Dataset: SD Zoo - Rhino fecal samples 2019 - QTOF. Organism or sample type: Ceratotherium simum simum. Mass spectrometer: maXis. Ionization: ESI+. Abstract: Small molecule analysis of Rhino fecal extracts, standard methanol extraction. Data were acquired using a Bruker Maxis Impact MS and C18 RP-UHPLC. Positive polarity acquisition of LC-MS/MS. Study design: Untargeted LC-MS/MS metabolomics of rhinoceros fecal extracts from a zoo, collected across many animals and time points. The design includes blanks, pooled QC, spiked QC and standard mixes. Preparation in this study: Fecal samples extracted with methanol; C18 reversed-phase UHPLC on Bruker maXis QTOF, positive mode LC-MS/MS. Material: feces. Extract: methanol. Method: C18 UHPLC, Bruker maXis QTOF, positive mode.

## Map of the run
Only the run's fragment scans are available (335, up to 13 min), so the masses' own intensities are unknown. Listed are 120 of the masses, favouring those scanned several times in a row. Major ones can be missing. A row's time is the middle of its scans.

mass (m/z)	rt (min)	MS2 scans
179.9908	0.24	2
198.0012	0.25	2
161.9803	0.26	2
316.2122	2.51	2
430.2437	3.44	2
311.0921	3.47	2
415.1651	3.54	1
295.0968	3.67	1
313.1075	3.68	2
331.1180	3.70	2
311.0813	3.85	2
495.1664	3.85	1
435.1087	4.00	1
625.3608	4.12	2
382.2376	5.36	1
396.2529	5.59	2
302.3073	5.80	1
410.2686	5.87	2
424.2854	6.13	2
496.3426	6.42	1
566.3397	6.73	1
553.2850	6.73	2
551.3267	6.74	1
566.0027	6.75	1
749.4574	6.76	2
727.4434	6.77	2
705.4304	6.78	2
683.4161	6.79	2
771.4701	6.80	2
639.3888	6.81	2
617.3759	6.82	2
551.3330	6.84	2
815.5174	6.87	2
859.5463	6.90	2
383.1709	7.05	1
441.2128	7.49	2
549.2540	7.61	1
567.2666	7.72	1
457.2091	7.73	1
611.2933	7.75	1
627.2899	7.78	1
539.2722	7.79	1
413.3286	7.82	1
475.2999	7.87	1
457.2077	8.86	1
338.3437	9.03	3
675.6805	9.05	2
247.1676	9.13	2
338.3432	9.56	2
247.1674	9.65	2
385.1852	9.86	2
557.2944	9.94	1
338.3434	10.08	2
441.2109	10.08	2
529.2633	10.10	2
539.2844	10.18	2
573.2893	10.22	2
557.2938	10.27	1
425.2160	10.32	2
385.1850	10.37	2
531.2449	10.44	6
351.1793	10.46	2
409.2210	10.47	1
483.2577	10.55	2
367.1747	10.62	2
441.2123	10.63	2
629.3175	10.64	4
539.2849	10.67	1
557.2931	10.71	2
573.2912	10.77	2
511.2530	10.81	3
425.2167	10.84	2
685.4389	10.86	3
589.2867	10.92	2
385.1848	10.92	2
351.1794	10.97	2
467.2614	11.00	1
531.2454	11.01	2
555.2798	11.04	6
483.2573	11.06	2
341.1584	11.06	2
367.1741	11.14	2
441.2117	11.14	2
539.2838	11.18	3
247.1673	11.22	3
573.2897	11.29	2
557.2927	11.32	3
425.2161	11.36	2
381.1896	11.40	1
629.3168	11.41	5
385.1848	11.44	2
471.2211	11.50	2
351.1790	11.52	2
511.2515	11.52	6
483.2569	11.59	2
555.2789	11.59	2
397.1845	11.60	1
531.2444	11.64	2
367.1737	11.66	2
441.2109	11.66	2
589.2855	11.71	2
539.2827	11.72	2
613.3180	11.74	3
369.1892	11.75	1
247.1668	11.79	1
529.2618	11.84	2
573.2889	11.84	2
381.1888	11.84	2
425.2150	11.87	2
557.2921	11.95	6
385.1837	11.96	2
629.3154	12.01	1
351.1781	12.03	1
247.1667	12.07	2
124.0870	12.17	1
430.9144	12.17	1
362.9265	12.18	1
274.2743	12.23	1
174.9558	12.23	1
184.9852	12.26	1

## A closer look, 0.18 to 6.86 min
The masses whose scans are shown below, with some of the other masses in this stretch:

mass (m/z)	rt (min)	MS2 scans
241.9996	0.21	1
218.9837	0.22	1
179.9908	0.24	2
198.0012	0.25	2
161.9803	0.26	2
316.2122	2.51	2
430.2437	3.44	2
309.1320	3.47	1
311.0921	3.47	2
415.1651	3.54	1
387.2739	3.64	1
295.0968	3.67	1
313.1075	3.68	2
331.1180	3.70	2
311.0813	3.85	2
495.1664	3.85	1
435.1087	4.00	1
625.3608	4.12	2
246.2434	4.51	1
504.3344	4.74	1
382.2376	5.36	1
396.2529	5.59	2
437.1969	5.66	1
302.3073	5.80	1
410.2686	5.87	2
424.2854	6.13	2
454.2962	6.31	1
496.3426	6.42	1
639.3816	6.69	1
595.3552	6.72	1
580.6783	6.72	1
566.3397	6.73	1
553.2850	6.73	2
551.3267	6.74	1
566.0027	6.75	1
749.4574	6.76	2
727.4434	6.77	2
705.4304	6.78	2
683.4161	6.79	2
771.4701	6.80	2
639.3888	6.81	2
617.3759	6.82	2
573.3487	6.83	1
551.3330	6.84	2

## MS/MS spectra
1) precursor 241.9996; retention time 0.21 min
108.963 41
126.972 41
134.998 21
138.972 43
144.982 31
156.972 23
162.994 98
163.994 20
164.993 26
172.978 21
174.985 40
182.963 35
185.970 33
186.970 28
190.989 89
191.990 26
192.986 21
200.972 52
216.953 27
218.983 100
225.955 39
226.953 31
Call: Reads as inorganic or metal-containing ion.

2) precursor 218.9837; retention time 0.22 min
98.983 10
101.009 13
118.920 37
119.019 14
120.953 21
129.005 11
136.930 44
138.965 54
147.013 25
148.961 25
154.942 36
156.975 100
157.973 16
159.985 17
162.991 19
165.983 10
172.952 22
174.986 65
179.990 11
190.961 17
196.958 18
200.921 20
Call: Reads as inorganic or metal-containing ion.

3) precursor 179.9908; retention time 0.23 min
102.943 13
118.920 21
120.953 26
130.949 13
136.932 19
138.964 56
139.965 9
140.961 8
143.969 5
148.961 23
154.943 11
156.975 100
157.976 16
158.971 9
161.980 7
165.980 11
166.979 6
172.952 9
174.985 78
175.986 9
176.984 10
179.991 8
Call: Reads as inorganic or metal-containing ion.

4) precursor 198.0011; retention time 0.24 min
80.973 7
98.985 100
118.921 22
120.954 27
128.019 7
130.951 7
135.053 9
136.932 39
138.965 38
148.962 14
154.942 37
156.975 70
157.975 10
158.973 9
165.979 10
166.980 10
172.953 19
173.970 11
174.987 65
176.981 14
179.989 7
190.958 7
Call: Reads as inorganic or metal-containing ion.

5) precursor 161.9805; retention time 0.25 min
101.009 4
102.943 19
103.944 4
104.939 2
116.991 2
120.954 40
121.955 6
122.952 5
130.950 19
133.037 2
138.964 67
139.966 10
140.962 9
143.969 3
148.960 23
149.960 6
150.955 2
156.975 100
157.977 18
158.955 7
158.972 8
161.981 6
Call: Reads as inorganic or metal-containing ion.

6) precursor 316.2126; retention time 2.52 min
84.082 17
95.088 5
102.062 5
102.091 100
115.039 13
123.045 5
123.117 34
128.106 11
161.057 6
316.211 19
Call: C16H30NO5+; most likely C16H29NO5 as [M+H]+. No structure assigned. Class: Fatty Acyls.
Ranked candidates for C16H29NO5 [M+H]+: COC(=O)CCC(=O)OCCN1C(C)(C)CC(O)CC1(C)C (0.11); CC1(C)CC(OC(=O)CCCC(=O)O)CC(C)(C)N1CCO (in silico) (0.03); COC(=O)CCC(=O)OC1CC(C)(C)N(CCO)C(C)(C)C1 (in silico) (0.03); not listed (0.83)
Fragment ions: 102.091 C5H12NO+; 115.039 C5H7O3+; 123.117 C9H15+; 128.106 C7H14NO+; 316.211 C16H30NO5+ precursor

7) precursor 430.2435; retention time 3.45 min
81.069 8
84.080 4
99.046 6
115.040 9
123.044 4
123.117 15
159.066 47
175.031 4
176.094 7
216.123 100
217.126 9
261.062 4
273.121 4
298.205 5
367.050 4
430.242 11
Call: Likely COC(=O)CCC(=O)OCCN1C(C)(C)CC(OC(=O)CCC(=O)OC)CC1(C)C (C21H35NO8, [M+H]+). Class: Carboxylic acids and derivatives.
Ranked candidates for C21H35NO8 [M+H]+: COC(=O)CCC(=O)OCCN1C(C)(C)CC(OC(=O)CCC(=O)OC)CC1(C)C (0.77); not listed (0.23)
Fragment ions: 81.069 C6H9+; 115.040 C5H7O3+ (*C(=O)CCC(=O)OC); 123.117 C9H15+; 159.066 C7H11O4+ (*CCOC(=O)CCC(=O)OC); 216.123 C10H18NO4+; 430.242 C21H36NO8+ precursor

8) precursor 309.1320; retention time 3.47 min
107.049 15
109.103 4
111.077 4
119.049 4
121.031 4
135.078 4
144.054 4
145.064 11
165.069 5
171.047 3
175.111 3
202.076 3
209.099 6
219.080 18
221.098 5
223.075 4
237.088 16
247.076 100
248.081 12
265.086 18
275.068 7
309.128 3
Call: Reads as metal adduct ion.

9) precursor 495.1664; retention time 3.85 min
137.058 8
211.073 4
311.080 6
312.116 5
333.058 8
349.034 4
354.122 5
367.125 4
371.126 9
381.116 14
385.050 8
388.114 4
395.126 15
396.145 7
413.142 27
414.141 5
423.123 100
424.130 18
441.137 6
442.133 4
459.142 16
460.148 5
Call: Best ion formula, uncertain: C27H27O9+. Another ion of the same compound would help confirm this.
Fragment ions: 333.058 C16H13O8+; 371.126 C24H19O4+; 381.116 C18H21O9+; 395.126 C26H19O4+; 413.142 C26H21O5+; 423.123 C27H19O5+; 441.137 C27H21O6+ (loss of 3 H2O); 459.142 C27H23O7+ (loss of 2 H2O)

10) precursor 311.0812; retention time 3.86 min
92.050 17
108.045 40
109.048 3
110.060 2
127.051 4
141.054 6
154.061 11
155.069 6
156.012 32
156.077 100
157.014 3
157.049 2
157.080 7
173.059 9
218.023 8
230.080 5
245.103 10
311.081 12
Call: Likely Sulfadimethoxine, COc1cc(NS(=O)(=O)c2ccc(N)cc2)nc(OC)n1 (C12H14N4O4S, [M+H]+). Class: Benzene and substituted derivatives.
Ranked candidates for C12H14N4O4S [M+H]+: Sulfadimethoxine, COc1cc(NS(=O)(=O)c2ccc(N)cc2)nc(OC)n1 (0.79); sulphamoprine, COc1cc(OC)nc(NS(=O)(=O)c2ccc(N)cc2)n1 (0.09); Sulfadoxine, COc1ncnc(NS(=O)(=O)c2ccc(N)cc2)c1OC (0.05); not listed (0.07)
Fragment ions: 92.050 C6H6N+ (*c1ccc(N)cc1); 108.045 C6H6NO+; 127.051 C5H7N2O2+; 141.054 C7H9O3+; 154.061 C6H8N3O2+ (*Nc1cc(OC)nc(OC)n1); 156.012 C6H6NO2S+ (*S(=O)(=O)c1ccc(N)cc1); 156.077 C6H10N3O2+ (*Nc1cc(OC)nc(OC)n1); 218.023 C6H8N3O4S+ (*S(=O)(=O)Nc1cc(OC)nc(OC)n1); 245.103 C12H13N4O2+ (loss of H2O2S); 311.081 C12H15N4O4S+ precursor

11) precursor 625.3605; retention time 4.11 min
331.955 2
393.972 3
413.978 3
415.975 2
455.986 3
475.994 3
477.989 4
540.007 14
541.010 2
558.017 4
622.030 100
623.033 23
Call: Ion formula C34H49N4O7+; adduct and structure open. This scan alone may not settle the call. Much of the strong signal is not assigned to this ion.

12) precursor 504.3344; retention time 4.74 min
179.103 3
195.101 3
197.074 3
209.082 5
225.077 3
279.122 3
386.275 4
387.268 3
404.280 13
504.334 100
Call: Best ion formula, uncertain: C27H47NNaO6+. This scan alone may not settle the call.
Fragment ions: 179.103 C9H16NaO2+; 225.077 C11H13O5+; 504.334 C27H47NNaO6+ precursor

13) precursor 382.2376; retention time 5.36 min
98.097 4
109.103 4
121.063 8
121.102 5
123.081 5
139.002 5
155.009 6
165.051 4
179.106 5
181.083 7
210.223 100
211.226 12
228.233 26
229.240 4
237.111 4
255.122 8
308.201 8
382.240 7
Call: Best ion formula, uncertain: C17H37NO6P+.
Fragment ions: 121.102 C9H13+; 123.081 C8H11O+; 179.106 C11H15O2+; 210.223 C14H28N+; 228.233 C14H30NO+; 382.240 C17H37NO6P+ precursor

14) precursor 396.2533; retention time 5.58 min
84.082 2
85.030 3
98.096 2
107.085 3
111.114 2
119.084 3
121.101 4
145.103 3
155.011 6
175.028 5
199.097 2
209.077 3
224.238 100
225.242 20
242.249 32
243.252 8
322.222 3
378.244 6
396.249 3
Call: C18H39NO6P+; most likely C18H38NO6P as [M+H]+. No structure assigned.
Fragment ions: 155.011 C3H8O5P+; 224.238 C15H30N+; 242.249 C15H32NO+; 396.249 C18H39NO6P+ precursor

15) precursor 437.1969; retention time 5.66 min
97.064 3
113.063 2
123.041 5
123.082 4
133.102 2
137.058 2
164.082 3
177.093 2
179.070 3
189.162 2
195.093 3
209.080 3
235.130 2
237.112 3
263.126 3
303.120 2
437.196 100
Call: Best ion formula, uncertain: C24H30NaO6+. This scan alone may not settle the call.
Fragment ions: 97.064 C6H9O+; 123.082 C8H11O+; 133.102 C10H13+; 303.120 C15H20NaO5+; 437.196 C24H30NaO6+ precursor

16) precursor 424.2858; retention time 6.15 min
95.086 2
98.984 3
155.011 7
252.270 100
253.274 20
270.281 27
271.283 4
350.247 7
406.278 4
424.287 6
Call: Best ion formula, uncertain: C20H43NO6P+. This scan alone may not settle the call.
Fragment ions: 155.011 C3H8O5P+; 252.270 C17H34N+; 270.281 C17H36NO+; 350.247 C17H37NO4P+ (loss of C3H6O2); 424.287 C20H43NO6P+ precursor

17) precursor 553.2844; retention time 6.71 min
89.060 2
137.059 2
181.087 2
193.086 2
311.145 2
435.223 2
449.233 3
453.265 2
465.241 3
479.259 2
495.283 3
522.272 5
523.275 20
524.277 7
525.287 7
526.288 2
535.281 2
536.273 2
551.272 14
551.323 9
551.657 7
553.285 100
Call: Precursor loses CO to 525.287, CH2O to 523.275. Fragments with one fitting formula: 89.060 C4H9O2+.

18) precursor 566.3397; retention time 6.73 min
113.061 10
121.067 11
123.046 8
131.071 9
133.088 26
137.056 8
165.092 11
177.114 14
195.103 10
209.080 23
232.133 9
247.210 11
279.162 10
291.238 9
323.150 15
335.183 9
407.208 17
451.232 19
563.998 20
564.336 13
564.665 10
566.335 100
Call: Fragments with one fitting formula: 165.092 C10H13O2+, 113.061 C6H9O2+.

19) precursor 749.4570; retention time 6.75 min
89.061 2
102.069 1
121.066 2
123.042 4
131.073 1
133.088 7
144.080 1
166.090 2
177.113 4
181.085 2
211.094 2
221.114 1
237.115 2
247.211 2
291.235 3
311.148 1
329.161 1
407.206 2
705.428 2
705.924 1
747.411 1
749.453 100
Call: Fragments with one fitting formula: 89.061 C4H9O2+.

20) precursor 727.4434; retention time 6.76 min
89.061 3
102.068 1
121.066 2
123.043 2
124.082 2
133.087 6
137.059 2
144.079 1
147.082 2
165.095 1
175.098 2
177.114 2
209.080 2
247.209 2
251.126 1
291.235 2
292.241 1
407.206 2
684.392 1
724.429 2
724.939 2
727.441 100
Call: Fragments with one fitting formula: 89.061 C4H9O2+.

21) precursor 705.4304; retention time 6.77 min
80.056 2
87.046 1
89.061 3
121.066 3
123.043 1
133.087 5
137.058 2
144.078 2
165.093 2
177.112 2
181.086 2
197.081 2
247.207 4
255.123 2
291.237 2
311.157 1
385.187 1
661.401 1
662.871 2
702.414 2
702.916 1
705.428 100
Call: Best ion formula, uncertain: C32H65O16+. This scan alone may not settle the call.
Fragment ions: 89.061 C4H9O2+; 133.087 C6H13O3+; 177.112 C8H17O4+; 247.207 C17H27O+; 385.187 C19H29O8+; 661.401 C30H61O15+ (loss of C2H4O); 705.428 C32H65O16+ precursor

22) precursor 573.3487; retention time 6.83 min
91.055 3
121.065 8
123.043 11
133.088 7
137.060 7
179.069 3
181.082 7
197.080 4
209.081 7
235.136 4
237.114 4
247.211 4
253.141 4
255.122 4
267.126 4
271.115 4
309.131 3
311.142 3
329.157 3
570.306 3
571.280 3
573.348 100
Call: Fragments with one fitting formula: 91.055 C7H7+.

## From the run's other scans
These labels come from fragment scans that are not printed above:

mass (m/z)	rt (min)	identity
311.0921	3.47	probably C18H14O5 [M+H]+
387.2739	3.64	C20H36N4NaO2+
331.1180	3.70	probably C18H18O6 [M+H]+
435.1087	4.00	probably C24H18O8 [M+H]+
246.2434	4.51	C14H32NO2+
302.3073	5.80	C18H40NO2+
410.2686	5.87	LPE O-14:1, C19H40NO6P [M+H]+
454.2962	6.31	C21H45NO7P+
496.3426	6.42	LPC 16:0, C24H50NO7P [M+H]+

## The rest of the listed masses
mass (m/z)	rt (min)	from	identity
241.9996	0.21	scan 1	probably an inorganic or metal-containing ion
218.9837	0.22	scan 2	probably an inorganic or metal-containing ion
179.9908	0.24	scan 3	probably an inorganic or metal-containing ion
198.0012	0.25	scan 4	probably an inorganic or metal-containing ion
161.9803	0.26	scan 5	probably an inorganic or metal-containing ion
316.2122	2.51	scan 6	probably C16H29NO5 [M+H]+
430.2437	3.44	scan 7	likely COC(=O)CCC(=O)OCCN1C(C)(C)CC(OC(=O)CCC(=O)OC)CC1(C)C, C21H35NO8 [M+H]+, usually a lab contaminant
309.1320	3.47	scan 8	probably a metal adduct ion
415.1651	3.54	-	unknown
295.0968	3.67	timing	probably [M+H-2H2O]+ of the molecule that gives 331.1180 (C18H18O6)
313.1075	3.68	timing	probably [M+H-H2O]+ of the molecule that gives 331.1180 (C18H18O6)
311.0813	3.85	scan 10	likely Sulfadimethoxine, C12H14N4O4S [M+H]+, often an added standard
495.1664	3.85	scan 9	tentatively C27H27O9+
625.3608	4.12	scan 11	probably C34H49N4O7+ (the spectrum may be mixed)
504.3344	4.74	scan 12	tentatively C27H47NNaO6+
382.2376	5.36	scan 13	tentatively C17H37NO6P+
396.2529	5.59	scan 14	probably C18H38NO6P [M+H]+
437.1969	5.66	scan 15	tentatively C24H30NaO6+
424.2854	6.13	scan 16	tentatively C20H43NO6P+
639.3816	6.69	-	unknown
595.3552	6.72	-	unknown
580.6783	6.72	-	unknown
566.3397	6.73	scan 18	unknown
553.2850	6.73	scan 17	unknown
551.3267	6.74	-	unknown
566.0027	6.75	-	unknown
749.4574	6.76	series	likely an ethoxylated polymer, one of a series with steps of C2H4O
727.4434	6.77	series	likely an ethoxylated polymer, one of a series with steps of C2H4O
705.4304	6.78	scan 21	tentatively C32H65O16+, in a PEG-type series, so probably a contaminant
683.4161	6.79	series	likely an ethoxylated polymer, one of a series with steps of C2H4O
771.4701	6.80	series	likely an ethoxylated polymer, one of a series with steps of C2H4O
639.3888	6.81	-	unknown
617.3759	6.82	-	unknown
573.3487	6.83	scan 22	unknown
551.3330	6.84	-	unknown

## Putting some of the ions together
- At 3.70 min, 3 masses probably come from one molecule, C18H18O6: 331.1180 [M+H]+, 313.1075 [M+H-H2O]+ and 295.0968 [M+H-2H2O]+.